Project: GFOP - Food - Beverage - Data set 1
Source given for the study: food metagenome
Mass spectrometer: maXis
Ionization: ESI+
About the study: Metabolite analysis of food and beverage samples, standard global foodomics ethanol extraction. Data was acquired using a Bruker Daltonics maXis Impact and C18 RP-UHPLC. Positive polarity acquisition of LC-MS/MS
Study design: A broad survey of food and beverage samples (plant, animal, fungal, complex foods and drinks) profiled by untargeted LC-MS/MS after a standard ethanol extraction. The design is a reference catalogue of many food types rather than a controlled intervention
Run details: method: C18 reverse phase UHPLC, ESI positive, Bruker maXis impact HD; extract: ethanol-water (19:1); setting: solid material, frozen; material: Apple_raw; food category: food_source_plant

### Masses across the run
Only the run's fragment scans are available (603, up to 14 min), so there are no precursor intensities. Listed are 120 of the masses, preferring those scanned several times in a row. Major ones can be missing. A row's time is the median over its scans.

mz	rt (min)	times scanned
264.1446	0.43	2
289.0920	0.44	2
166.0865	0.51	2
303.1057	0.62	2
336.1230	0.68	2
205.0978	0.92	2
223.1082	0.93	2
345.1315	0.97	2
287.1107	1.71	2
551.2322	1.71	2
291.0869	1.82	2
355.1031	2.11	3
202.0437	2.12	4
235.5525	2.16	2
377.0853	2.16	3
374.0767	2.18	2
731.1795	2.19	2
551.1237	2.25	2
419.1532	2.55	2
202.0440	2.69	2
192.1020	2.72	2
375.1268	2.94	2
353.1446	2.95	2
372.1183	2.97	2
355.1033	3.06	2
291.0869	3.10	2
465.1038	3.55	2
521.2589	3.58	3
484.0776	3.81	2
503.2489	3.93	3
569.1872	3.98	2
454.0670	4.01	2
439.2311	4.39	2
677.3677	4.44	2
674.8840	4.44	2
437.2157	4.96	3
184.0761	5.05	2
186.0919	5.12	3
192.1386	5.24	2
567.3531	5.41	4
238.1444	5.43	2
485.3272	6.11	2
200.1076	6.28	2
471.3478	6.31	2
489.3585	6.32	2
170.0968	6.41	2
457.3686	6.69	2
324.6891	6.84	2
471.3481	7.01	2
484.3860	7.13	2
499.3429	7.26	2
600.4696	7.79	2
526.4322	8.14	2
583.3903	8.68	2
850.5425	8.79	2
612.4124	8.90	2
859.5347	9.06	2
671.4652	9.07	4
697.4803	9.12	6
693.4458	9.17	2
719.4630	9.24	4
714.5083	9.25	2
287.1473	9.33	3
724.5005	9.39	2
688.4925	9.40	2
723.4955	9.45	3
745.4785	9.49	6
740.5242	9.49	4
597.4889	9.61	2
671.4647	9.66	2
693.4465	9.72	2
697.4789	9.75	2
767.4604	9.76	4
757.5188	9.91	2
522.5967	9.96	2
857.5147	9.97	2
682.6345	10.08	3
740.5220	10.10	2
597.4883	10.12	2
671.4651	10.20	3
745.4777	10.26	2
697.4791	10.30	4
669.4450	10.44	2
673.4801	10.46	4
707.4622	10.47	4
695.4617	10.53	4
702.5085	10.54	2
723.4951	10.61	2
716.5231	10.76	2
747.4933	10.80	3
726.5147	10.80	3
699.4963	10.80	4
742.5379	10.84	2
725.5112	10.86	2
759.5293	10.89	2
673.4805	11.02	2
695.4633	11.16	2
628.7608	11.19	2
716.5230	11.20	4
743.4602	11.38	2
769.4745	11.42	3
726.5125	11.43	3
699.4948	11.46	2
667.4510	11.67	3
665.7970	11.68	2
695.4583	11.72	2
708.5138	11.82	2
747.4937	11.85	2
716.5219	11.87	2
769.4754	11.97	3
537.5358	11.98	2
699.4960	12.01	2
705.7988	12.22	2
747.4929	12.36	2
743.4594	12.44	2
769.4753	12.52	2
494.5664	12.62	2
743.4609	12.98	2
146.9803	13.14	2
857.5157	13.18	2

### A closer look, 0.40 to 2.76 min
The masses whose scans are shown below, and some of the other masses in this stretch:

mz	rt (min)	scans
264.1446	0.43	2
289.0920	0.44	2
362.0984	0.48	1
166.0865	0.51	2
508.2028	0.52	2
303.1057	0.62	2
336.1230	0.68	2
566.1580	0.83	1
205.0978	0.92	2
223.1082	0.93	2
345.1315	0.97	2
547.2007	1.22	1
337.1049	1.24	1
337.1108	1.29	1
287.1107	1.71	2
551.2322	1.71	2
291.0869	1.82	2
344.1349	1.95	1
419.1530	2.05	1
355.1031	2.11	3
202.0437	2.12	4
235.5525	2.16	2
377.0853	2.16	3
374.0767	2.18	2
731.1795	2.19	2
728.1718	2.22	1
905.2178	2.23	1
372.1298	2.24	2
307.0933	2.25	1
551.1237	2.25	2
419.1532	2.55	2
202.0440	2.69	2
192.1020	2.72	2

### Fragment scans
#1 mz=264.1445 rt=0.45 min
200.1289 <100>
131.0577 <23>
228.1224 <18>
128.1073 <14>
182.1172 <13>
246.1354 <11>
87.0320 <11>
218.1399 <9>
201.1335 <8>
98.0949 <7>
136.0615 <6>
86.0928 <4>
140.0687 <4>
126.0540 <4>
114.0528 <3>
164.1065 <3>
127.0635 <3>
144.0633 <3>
C11H22NO6+; most likely C11H21NO6 as [M+H]+. No structure assigned. Likely class: Carboxylic acids and derivatives.
Possible structures for C11H21NO6 [M+H]+ (probability): CC(C)CC(NCC(=O)C(O)C(O)CO)C(=O)O 0.19 | CC(C)CC(NCC1(O)OCC(O)C1O)C(=O)O (in silico) 0.16 | other 0.65
Peak assignments: m/z 128.1073 C7H14NO+ loss of C4H8O5 | m/z 136.0615 C4H10NO4+ loss of C7H12O2 | m/z 182.1172 C10H16NO2+ | m/z 200.1289 C10H18NO3+ loss of CH2O2 + H2O | m/z 218.1399 C10H20NO4+ loss of CH2O2 | m/z 228.1224 C11H18NO4+ loss of 2 H2O

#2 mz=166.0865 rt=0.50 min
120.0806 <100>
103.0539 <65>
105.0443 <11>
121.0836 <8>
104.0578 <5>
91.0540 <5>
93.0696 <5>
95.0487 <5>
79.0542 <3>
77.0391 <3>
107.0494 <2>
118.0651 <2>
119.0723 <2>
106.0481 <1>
Level 2: Phenylalanine | C9H11NO2 | [M+H]+ | NC(Cc1ccccc1)C(=O)O. Belongs to Organic acids and derivatives / Carboxylic acids and derivatives.
Peak assignments: m/z 79.0542 C6H7+ loss of C3H5NO2 | m/z 91.0540 C7H7+ benzyl/tropylium | m/z 93.0696 C7H9+ loss of C2H3NO2 | m/z 95.0487 C6H7O+ loss of C3H5NO | m/z 103.0539 C8H7+ loss of CH5NO2 | m/z 118.0651 C8H8N+ loss of CH4O2 | m/z 120.0806 C8H10N+ phenylalanine immonium

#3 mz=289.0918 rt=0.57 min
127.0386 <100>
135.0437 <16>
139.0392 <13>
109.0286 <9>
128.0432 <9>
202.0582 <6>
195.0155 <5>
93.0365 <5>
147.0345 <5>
Ion formula C12H17O8+; adduct and structure open. Likely class: Organooxygen compounds.
Peak assignments: m/z 109.0286 C6H5O2+ loss of C6H12O6 | m/z 127.0386 C6H7O3+ loss of C6H10O5 | m/z 135.0437 C8H7O2+ loss of C4H10O6 | m/z 139.0392 C7H7O3+ loss of C5H10O5

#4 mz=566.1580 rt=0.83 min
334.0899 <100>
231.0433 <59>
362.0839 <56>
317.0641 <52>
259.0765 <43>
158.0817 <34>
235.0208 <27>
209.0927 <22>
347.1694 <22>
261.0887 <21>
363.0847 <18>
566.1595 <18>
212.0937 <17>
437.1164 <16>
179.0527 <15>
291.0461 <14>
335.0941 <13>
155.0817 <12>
By mass alone: 158.0817 C7H12NO3+, 155.0817 C7H11N2O2+. Candidate ion formulas, none certain: C26H29N3NaO8S+, score 0.11.

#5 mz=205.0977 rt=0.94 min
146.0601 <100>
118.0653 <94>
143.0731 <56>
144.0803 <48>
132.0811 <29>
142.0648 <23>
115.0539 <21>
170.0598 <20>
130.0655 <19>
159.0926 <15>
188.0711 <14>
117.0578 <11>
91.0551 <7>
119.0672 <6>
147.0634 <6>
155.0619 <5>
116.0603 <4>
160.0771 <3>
Neutral formula C11H12N2O2 ([M+H]+); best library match Tryptophan, SMILES NC(Cc1c[nH]c2ccccc12)C(=O)O. (Organoheterocyclic compounds > Indoles and derivatives).
Peak assignments: m/z 91.0551 C7H7+ loss of C4H6N2O2 | m/z 115.0539 C9H7+ loss of C2H6N2O2 | m/z 117.0578 C8H7N+• | m/z 118.0653 C8H8N+ loss of C3H5NO2 | m/z 130.0655 C9H8N+ indolylmethyl (quinolinium) | m/z 132.0811 C9H10N+ loss of C2H3NO2 | m/z 142.0648 C10H8N+ loss of CH5NO2 | m/z 143.0731 C10H9N+• | m/z 144.0803 C10H10N+ loss of CH3NO2 | m/z 146.0601 C9H8NO+ loss of C2H5NO | m/z 159.0926 C10H11N2+ tryptophan immonium | m/z 170.0598 C11H8NO+ loss of H2O + NH3 | m/z 188.0711 C11H10NO2+ loss of NH3

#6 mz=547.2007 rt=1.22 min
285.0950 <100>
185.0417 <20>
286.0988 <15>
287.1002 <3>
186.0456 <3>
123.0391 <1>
Ion formula C22H36NaO14+; adduct and structure open.
Peak assignments: m/z 185.0417 C6H10NaO5+ | m/z 285.0950 C11H18NaO7+

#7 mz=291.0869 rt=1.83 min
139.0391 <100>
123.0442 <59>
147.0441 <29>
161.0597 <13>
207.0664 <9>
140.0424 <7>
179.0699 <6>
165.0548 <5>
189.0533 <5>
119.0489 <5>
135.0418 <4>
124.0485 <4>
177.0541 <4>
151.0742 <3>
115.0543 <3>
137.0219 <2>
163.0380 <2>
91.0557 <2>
[M+H]+ of epicatechin (C15H14O6); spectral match. c1(O)cc(O)c2c(c1)OC(c1ccc(O)c(O)c1)C(O)C2 Could also be 3`,4,4`,5,7-Pentahydroxyflavan (Oc1cc(O)c2c(c1)OC(c1ccc(O)c(O)c1)CC2O). Belongs to Phenylpropanoids and polyketides > Flavonoids.
Peak assignments: m/z 115.0543 C9H7+ loss of C6H8O6 | m/z 119.0489 C8H7O+ loss of C7H8O5 | m/z 123.0442 C7H7O2+ loss of C8H8O4 | m/z 139.0391 C7H7O3+ loss of C8H8O3 | m/z 147.0441 C9H7O2+ loss of C6H8O4 | m/z 161.0597 C10H9O2+ loss of C5H6O4 | m/z 165.0548 C9H9O3+ loss of C6H6O3 | m/z 177.0541 C10H9O3+ loss of C5H6O3 | m/z 179.0699 C10H11O3+ loss of C5H4O3 | m/z 207.0664 C11H11O4+ loss of C4H4O2

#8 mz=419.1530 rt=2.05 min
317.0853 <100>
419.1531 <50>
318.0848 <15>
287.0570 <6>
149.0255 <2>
Ion formula probably C16H28NaO11+.
Possible structures for C16H28O11 [M+Na]+ (probability): CCC(C)C(=O)OC1OC(COC2OCC(O)C(O)C2O)C(O)C(O)C1O 0.33 | other 0.67
Peak assignments: m/z 317.0853 C11H18NaO9+ loss of C5H10O2 | m/z 419.1531 precursor

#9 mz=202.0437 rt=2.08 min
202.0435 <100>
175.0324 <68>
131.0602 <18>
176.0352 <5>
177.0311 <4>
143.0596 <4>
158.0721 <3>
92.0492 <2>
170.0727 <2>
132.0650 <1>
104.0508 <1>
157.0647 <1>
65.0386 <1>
Thiabendazole, C10H7N3S, [M+H]+, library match (level 2). SMILES c1ccc2[nH]c(-c3cscn3)nc2c1. Belongs to Organoheterocyclic compounds > Benzimidazoles.
Peak assignments: m/z 65.0386 C5H5+ loss of C5H3N3S | m/z 92.0492 C6H6N+ loss of C4H2N2S | m/z 131.0602 C8H7N2+ loss of C2HNS | m/z 143.0596 C9H7N2+ loss of CHNS | m/z 158.0721 C9H8N3+ loss of CS | m/z 175.0324 C9H7N2S+ loss of HCN | m/z 202.0435 precursor

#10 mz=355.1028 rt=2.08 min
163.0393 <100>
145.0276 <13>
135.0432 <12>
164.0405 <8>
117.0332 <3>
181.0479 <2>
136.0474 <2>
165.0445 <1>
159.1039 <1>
Ion formula probably C16H19O9+. Another ion of the same compound would help confirm this.
Peak assignments: m/z 135.0432 C8H7O2+ | m/z 145.0276 C9H5O2+ | m/z 163.0393 C9H7O3+ loss of C7H12O6

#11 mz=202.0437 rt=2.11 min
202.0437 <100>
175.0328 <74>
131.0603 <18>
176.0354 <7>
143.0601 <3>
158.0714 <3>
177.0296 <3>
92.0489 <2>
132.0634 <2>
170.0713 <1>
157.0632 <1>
Neutral formula C10H7N3S ([M+H]+); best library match Thiabendazole, SMILES c1ccc2[nH]c(-c3cscn3)nc2c1. (Organoheterocyclic compounds / Benzimidazoles).
Peak assignments: m/z 92.0489 C6H6N+ loss of C4H2N2S | m/z 131.0603 C8H7N2+ loss of C2HNS | m/z 143.0601 C9H7N2+ loss of CHNS | m/z 158.0714 C9H8N3+ loss of CS | m/z 170.0713 C10H8N3+ loss of S | m/z 175.0328 C9H7N2S+ loss of HCN | m/z 202.0437 precursor

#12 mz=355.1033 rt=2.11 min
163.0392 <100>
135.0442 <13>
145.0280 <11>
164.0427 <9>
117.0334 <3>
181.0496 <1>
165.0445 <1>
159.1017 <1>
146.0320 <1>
C16H18O9, seen as [M+H]+. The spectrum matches Chlorogenic Acid, O=C(C=Cc1ccc(O)c(O)c1)OC1CC(O)(C(=O)O)CC(O)C1O (MSI level 2). The spectrum does not separate it from Cryptochlorogenic acid (O=C(C=Cc1ccc(O)c(O)c1)OC1C(O)CC(O)(C(=O)O)CC1O). Belongs to Organic oxygen compounds / Organooxygen compounds.
Peak assignments: m/z 117.0334 C8H5O+ | m/z 135.0442 C8H7O2+ | m/z 145.0280 C9H5O2+ | m/z 163.0392 C9H7O3+ loss of C7H12O6

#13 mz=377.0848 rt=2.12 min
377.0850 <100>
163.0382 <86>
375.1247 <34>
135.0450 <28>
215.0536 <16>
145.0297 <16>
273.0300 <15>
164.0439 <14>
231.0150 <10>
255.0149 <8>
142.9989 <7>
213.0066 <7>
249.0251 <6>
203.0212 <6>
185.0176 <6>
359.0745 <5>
Appears at about the same time as scan 12, and the two masses fit one molecule, C16H18O9, as [M+H]+ there and [M+Na]+ here. [M+Na]+ of C16H18O9: Chlorogenic Acid, O=C(C=Cc1ccc(O)c(O)c1)OC1CC(O)(C(=O)O)CC(O)C1O, or an isomer much like it.
Possible structures for C16H18O9 [M+Na]+ (probability): Chlorogenic Acid, O=C(C=Cc1ccc(O)c(O)c1)OC1CC(O)(C(=O)O)CC(O)C1O 0.45 | Cryptochlorogenic acid, O=C(C=Cc1ccc(O)c(O)c1)OC1C(O)CC(O)(C(=O)O)CC1O 0.13 | 1-Caffeoylquinic acid, O=C(C=Cc1ccc(O)c(O)c1)OC1(C(=O)O)CC(O)C(O)C(O)C1 0.05 | other 0.37
Peak assignments: m/z 135.0450 C8H7O2+ | m/z 163.0382 C9H7O3+ | m/z 215.0536 C7H12NaO6+ loss of C9H6O3 | m/z 249.0251 C8H9O9+ loss of C8H9Na | m/z 359.0745 C16H16NaO8+ loss of H2O | m/z 377.0850 precursor

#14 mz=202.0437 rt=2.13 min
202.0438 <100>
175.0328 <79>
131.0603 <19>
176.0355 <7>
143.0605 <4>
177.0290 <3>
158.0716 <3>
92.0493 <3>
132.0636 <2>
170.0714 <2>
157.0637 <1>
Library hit: Thiabendazole; C10H7N3S; [M+H]+; c1cccc2nc(-c3cscn3)[nH]c12. Compound class: Benzimidazoles.
Peak assignments: m/z 92.0493 C6H6N+ loss of C4H2N2S | m/z 131.0603 C8H7N2+ loss of C2HNS | m/z 143.0605 C9H7N2+ loss of CHNS | m/z 158.0716 C9H8N3+ loss of CS | m/z 170.0714 C10H8N3+ loss of S | m/z 175.0328 C9H7N2S+ loss of HCN | m/z 202.0438 precursor

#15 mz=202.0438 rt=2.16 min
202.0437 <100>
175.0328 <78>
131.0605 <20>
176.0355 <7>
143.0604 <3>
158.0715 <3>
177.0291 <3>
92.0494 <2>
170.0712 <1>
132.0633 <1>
C10H7N3S, seen as [M+H]+. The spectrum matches Thiabendazole, c1ccc2[nH]c(-c3cscn3)nc2c1 (MSI level 2). Class: Benzimidazoles.
Peak assignments: m/z 92.0494 C6H6N+ loss of C4H2N2S | m/z 131.0605 C8H7N2+ loss of C2HNS | m/z 143.0604 C9H7N2+ loss of CHNS | m/z 158.0715 C9H8N3+ loss of CS | m/z 170.0712 C10H8N3+ loss of S | m/z 175.0328 C9H7N2S+ loss of HCN | m/z 202.0437 precursor

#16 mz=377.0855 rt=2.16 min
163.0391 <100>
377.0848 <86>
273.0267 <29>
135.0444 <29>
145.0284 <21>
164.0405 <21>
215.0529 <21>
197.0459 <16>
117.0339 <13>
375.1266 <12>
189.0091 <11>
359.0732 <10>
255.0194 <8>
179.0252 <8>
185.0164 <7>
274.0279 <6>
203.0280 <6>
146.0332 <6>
Comes out with scan 12, and together they fit one molecule, C16H18O9, as [M+H]+ there and [M+Na]+ here. [M+Na]+ of C16H18O9: Chlorogenic Acid, O=C(C=Cc1ccc(O)c(O)c1)OC1CC(O)(C(=O)O)CC(O)C1O, or an isomer much like it.
Possible structures for C16H18O9 [M+Na]+ (probability): Chlorogenic Acid, O=C(C=Cc1ccc(O)c(O)c1)OC1CC(O)(C(=O)O)CC(O)C1O 0.45 | Cryptochlorogenic acid, O=C(C=Cc1ccc(O)c(O)c1)OC1C(O)CC(O)(C(=O)O)CC1O 0.13 | 1-Caffeoylquinic acid, O=C(C=Cc1ccc(O)c(O)c1)OC1(C(=O)O)CC(O)C(O)C(O)C1 0.05 | other 0.37
Peak assignments: m/z 117.0339 C8H5O+ | m/z 135.0444 C8H7O2+ | m/z 145.0284 C9H5O2+ | m/z 163.0391 C9H7O3+ | m/z 215.0529 C7H12NaO6+ loss of C9H6O3 | m/z 359.0732 C16H16NaO8+ loss of H2O | m/z 377.0848 precursor

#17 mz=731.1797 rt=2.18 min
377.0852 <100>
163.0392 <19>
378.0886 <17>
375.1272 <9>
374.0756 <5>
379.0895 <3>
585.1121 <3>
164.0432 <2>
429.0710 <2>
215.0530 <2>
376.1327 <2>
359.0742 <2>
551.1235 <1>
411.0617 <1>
Appears at about the same time as scan 12, and the two masses fit one molecule, C16H18O9, as [M+H]+ there and [2M+Na]+ here. That would make the ion C32H36NaO18+.
Peak assignments: m/z 163.0392 C9H7O3+ | m/z 375.1272 C14H24NaO10+ | m/z 377.0852 C16H18NaO9+

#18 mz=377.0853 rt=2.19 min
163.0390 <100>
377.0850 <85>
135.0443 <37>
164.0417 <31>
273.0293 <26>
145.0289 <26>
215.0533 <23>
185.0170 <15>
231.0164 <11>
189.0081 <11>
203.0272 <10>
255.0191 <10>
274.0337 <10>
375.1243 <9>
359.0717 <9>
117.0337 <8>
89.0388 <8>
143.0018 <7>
Elutes with scan 12, and the two masses fit one molecule, C16H18O9, as [M+H]+ there and [M+Na]+ here. [M+Na]+ of C16H18O9: Chlorogenic Acid, O=C(C=Cc1ccc(O)c(O)c1)OC1CC(O)(C(=O)O)CC(O)C1O, or an isomer much like it.
Possible structures for C16H18O9 [M+Na]+ (probability): Chlorogenic Acid, O=C(C=Cc1ccc(O)c(O)c1)OC1CC(O)(C(=O)O)CC(O)C1O 0.45 | Cryptochlorogenic acid, O=C(C=Cc1ccc(O)c(O)c1)OC1C(O)CC(O)(C(=O)O)CC1O 0.13 | 1-Caffeoylquinic acid, O=C(C=Cc1ccc(O)c(O)c1)OC1(C(=O)O)CC(O)C(O)C(O)C1 0.05 | other 0.37
Peak assignments: m/z 89.0388 C7H5+ | m/z 117.0337 C8H5O+ | m/z 135.0443 C8H7O2+ | m/z 145.0289 C9H5O2+ | m/z 163.0390 C9H7O3+ | m/z 215.0533 C7H12NaO6+ loss of C9H6O3 | m/z 377.0850 precursor

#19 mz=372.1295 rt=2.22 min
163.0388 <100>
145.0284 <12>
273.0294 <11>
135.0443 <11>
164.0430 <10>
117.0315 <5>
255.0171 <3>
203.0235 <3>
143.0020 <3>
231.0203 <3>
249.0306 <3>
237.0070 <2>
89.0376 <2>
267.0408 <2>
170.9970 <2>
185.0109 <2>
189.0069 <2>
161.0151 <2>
[M+NH4]+ of C16H18O9; best candidate, uncertain: Chlorogenic Acid, O=C(C=Cc1ccc(O)c(O)c1)OC1CC(O)(C(=O)O)CC(O)C1O. Likely class: Organooxygen compounds. Another ion of the same compound would help confirm this.
Peak assignments: m/z 135.0443 C8H7O2+ | m/z 145.0284 C9H5O2+ | m/z 163.0388 C9H7O3+

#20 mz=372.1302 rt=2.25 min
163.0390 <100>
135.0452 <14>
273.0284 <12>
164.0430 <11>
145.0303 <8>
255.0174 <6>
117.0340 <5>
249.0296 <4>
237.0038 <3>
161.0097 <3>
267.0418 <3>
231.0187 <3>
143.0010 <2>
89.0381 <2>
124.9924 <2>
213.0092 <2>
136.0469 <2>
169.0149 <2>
[M+NH4]+ of C16H18O9; best candidate, uncertain: Chlorogenic Acid, O=C(C=Cc1ccc(O)c(O)c1)OC1CC(O)(C(=O)O)CC(O)C1O. Another ion of the same compound would help confirm this.
Peak assignments: m/z 117.0340 C8H5O+ | m/z 163.0390 C9H7O3+

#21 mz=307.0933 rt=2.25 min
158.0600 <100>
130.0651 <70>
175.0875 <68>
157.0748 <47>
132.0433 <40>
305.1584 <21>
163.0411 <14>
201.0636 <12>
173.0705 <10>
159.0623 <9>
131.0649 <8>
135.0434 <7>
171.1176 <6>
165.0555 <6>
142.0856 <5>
C14H15N2O6+; most likely C14H14N2O6 as [M+H]+. No structure assigned.
Peak assignments: m/z 130.0651 C9H8N+ loss of C5H7NO6 | m/z 135.0434 C8H7O2+ loss of C6H8N2O4 | m/z 158.0600 C10H8NO+ loss of C4H7NO5 | m/z 165.0555 C9H9O3+ loss of C5H6N2O3 | m/z 171.1176 C13H15+ loss of CN2O6 | m/z 173.0705 C10H9N2O+ loss of C4H6O5 | m/z 175.0875 C10H11N2O+ loss of C4H4O5 | m/z 201.0636 C8H11NO5+•

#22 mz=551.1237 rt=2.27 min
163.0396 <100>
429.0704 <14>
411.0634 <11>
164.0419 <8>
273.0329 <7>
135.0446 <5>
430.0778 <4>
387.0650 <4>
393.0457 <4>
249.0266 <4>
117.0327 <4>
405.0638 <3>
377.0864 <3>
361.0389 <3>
Level 4: C27H16FN8O5+.

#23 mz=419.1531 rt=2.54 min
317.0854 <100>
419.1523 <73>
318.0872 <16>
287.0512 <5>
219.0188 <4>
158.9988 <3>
C16H28NaO11+; most likely C16H28O11 as [M+Na]+. No structure assigned. Likely class: Fatty Acyls.
Possible structures for C16H28O11 [M+Na]+ (probability): CCC(C)C(=O)OC1OC(COC2OCC(O)C(O)C2O)C(O)C(O)C1O 0.14 | 1-(3-Methylbutanoyl)-6-apiosylglucose, CC(C)CC(=O)OC1OC(COC2OCC(O)(CO)C2O)C(O)C(O)C1O 0.06 | other 0.80
Peak assignments: m/z 317.0854 C11H18NaO9+ loss of C5H10O2 | m/z 419.1523 precursor

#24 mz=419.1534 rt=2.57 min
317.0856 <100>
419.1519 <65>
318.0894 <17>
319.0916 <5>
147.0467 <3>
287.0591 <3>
C16H28NaO11+; most likely C16H28O11 as [M+Na]+. No structure assigned. Likely class: Fatty Acyls.
Possible structures for C16H28O11 [M+Na]+ (probability): CCC(C)C(=O)OC1OC(COC2OCC(O)C(O)C2O)C(O)C(O)C1O 0.14 | 1-(3-Methylbutanoyl)-6-apiosylglucose, CC(C)CC(=O)OC1OC(COC2OCC(O)(CO)C2O)C(O)C(O)C1O 0.06 | other 0.80
Peak assignments: m/z 317.0856 C11H18NaO9+ loss of C5H10O2 | m/z 419.1519 precursor

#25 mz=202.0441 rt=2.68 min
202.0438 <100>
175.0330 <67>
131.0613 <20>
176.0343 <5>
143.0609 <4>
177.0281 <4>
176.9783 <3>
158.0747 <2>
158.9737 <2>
[M+H]+, C10H7N3S, c1ccc2[nH]c(-c3cscn3)nc2c1, Thiabendazole [level 2]. Belongs to Benzimidazoles.
Peak assignments: m/z 131.0613 C8H7N2+ loss of C2HNS | m/z 143.0609 C9H7N2+ loss of CHNS | m/z 175.0330 C9H7N2S+ loss of HCN | m/z 202.0438 precursor

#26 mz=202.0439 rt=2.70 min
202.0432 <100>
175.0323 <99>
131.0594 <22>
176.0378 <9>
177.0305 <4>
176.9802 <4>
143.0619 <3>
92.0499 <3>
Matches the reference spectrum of Thiabendazole. Formula C10H7N3S, ion [M+H]+, structure c1ccc2[nH]c(-c3cscn3)nc2c1. Compound class: Benzimidazoles.
Peak assignments: m/z 92.0499 C6H6N+ loss of C4H2N2S | m/z 175.0323 C9H7N2S+ loss of HCN | m/z 202.0432 precursor

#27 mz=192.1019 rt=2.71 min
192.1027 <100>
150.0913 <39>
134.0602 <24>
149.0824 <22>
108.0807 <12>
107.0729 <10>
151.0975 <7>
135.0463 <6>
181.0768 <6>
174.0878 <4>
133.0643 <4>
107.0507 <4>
Ion formula C11H14NO2+; adduct and structure open. Likely class: Pyridines and derivatives.
Peak assignments: m/z 107.0729 C7H9N+• | m/z 108.0807 C7H10N+ loss of C4H4O2 | m/z 133.0643 C9H9O+ loss of C2H5NO | m/z 134.0602 C8H8NO+ loss of C3H6O | m/z 150.0913 C9H12NO+ loss of C2H2O | m/z 192.1027 precursor

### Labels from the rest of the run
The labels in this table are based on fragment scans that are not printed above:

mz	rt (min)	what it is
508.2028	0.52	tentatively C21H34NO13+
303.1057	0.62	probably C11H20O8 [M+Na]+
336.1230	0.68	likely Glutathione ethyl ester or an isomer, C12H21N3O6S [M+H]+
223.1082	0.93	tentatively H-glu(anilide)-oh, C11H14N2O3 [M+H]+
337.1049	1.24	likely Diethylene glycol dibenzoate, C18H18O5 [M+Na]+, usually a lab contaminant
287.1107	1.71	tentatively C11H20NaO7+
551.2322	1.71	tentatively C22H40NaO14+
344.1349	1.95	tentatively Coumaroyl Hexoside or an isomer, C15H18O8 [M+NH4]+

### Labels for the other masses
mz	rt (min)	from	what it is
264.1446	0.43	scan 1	probably C11H21NO6 [M+H]+
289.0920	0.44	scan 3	C12H17O8+
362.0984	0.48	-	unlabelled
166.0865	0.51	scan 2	putatively Phenylalanine, C9H11NO2 [M+H]+
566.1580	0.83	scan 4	unlabelled
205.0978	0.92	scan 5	putatively Tryptophan, C11H12N2O2 [M+H]+
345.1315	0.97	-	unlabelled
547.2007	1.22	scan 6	C22H36NaO14+
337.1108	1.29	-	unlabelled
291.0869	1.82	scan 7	putatively epicatechin or an isomer, C15H14O6 [M+H]+
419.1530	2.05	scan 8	tentatively C16H28NaO11+
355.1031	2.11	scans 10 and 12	putatively Chlorogenic Acid or an isomer, C16H18O9 [M+H]+
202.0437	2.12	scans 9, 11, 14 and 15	putatively Thiabendazole, C10H7N3S [M+H]+
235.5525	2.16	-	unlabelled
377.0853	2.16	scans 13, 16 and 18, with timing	probably [M+Na]+ of the molecule that gives 355.1031 (putatively Chlorogenic Acid or an isomer)
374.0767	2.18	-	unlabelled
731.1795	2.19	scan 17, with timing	probably [2M+Na]+ of the molecule that gives 355.1031 (putatively Chlorogenic Acid or an isomer)
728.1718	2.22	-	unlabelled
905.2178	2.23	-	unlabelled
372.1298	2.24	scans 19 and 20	tentatively Chlorogenic Acid, C16H18O9 [M+NH4]+
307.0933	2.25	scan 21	probably C14H14N2O6 [M+H]+
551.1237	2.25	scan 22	C27H16FN8O5+
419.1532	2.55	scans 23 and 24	probably C16H28O11 [M+Na]+
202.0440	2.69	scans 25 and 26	putatively Thiabendazole, C10H7N3S [M+H]+
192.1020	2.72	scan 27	C11H14NO2+

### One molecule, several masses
- At 2.11 min, 3 masses probably come from one molecule, putatively Chlorogenic Acid or an isomer (C16H18O9): 355.1031 [M+H]+, 377.0853 [M+Na]+ and 731.1795 [2M+Na]+.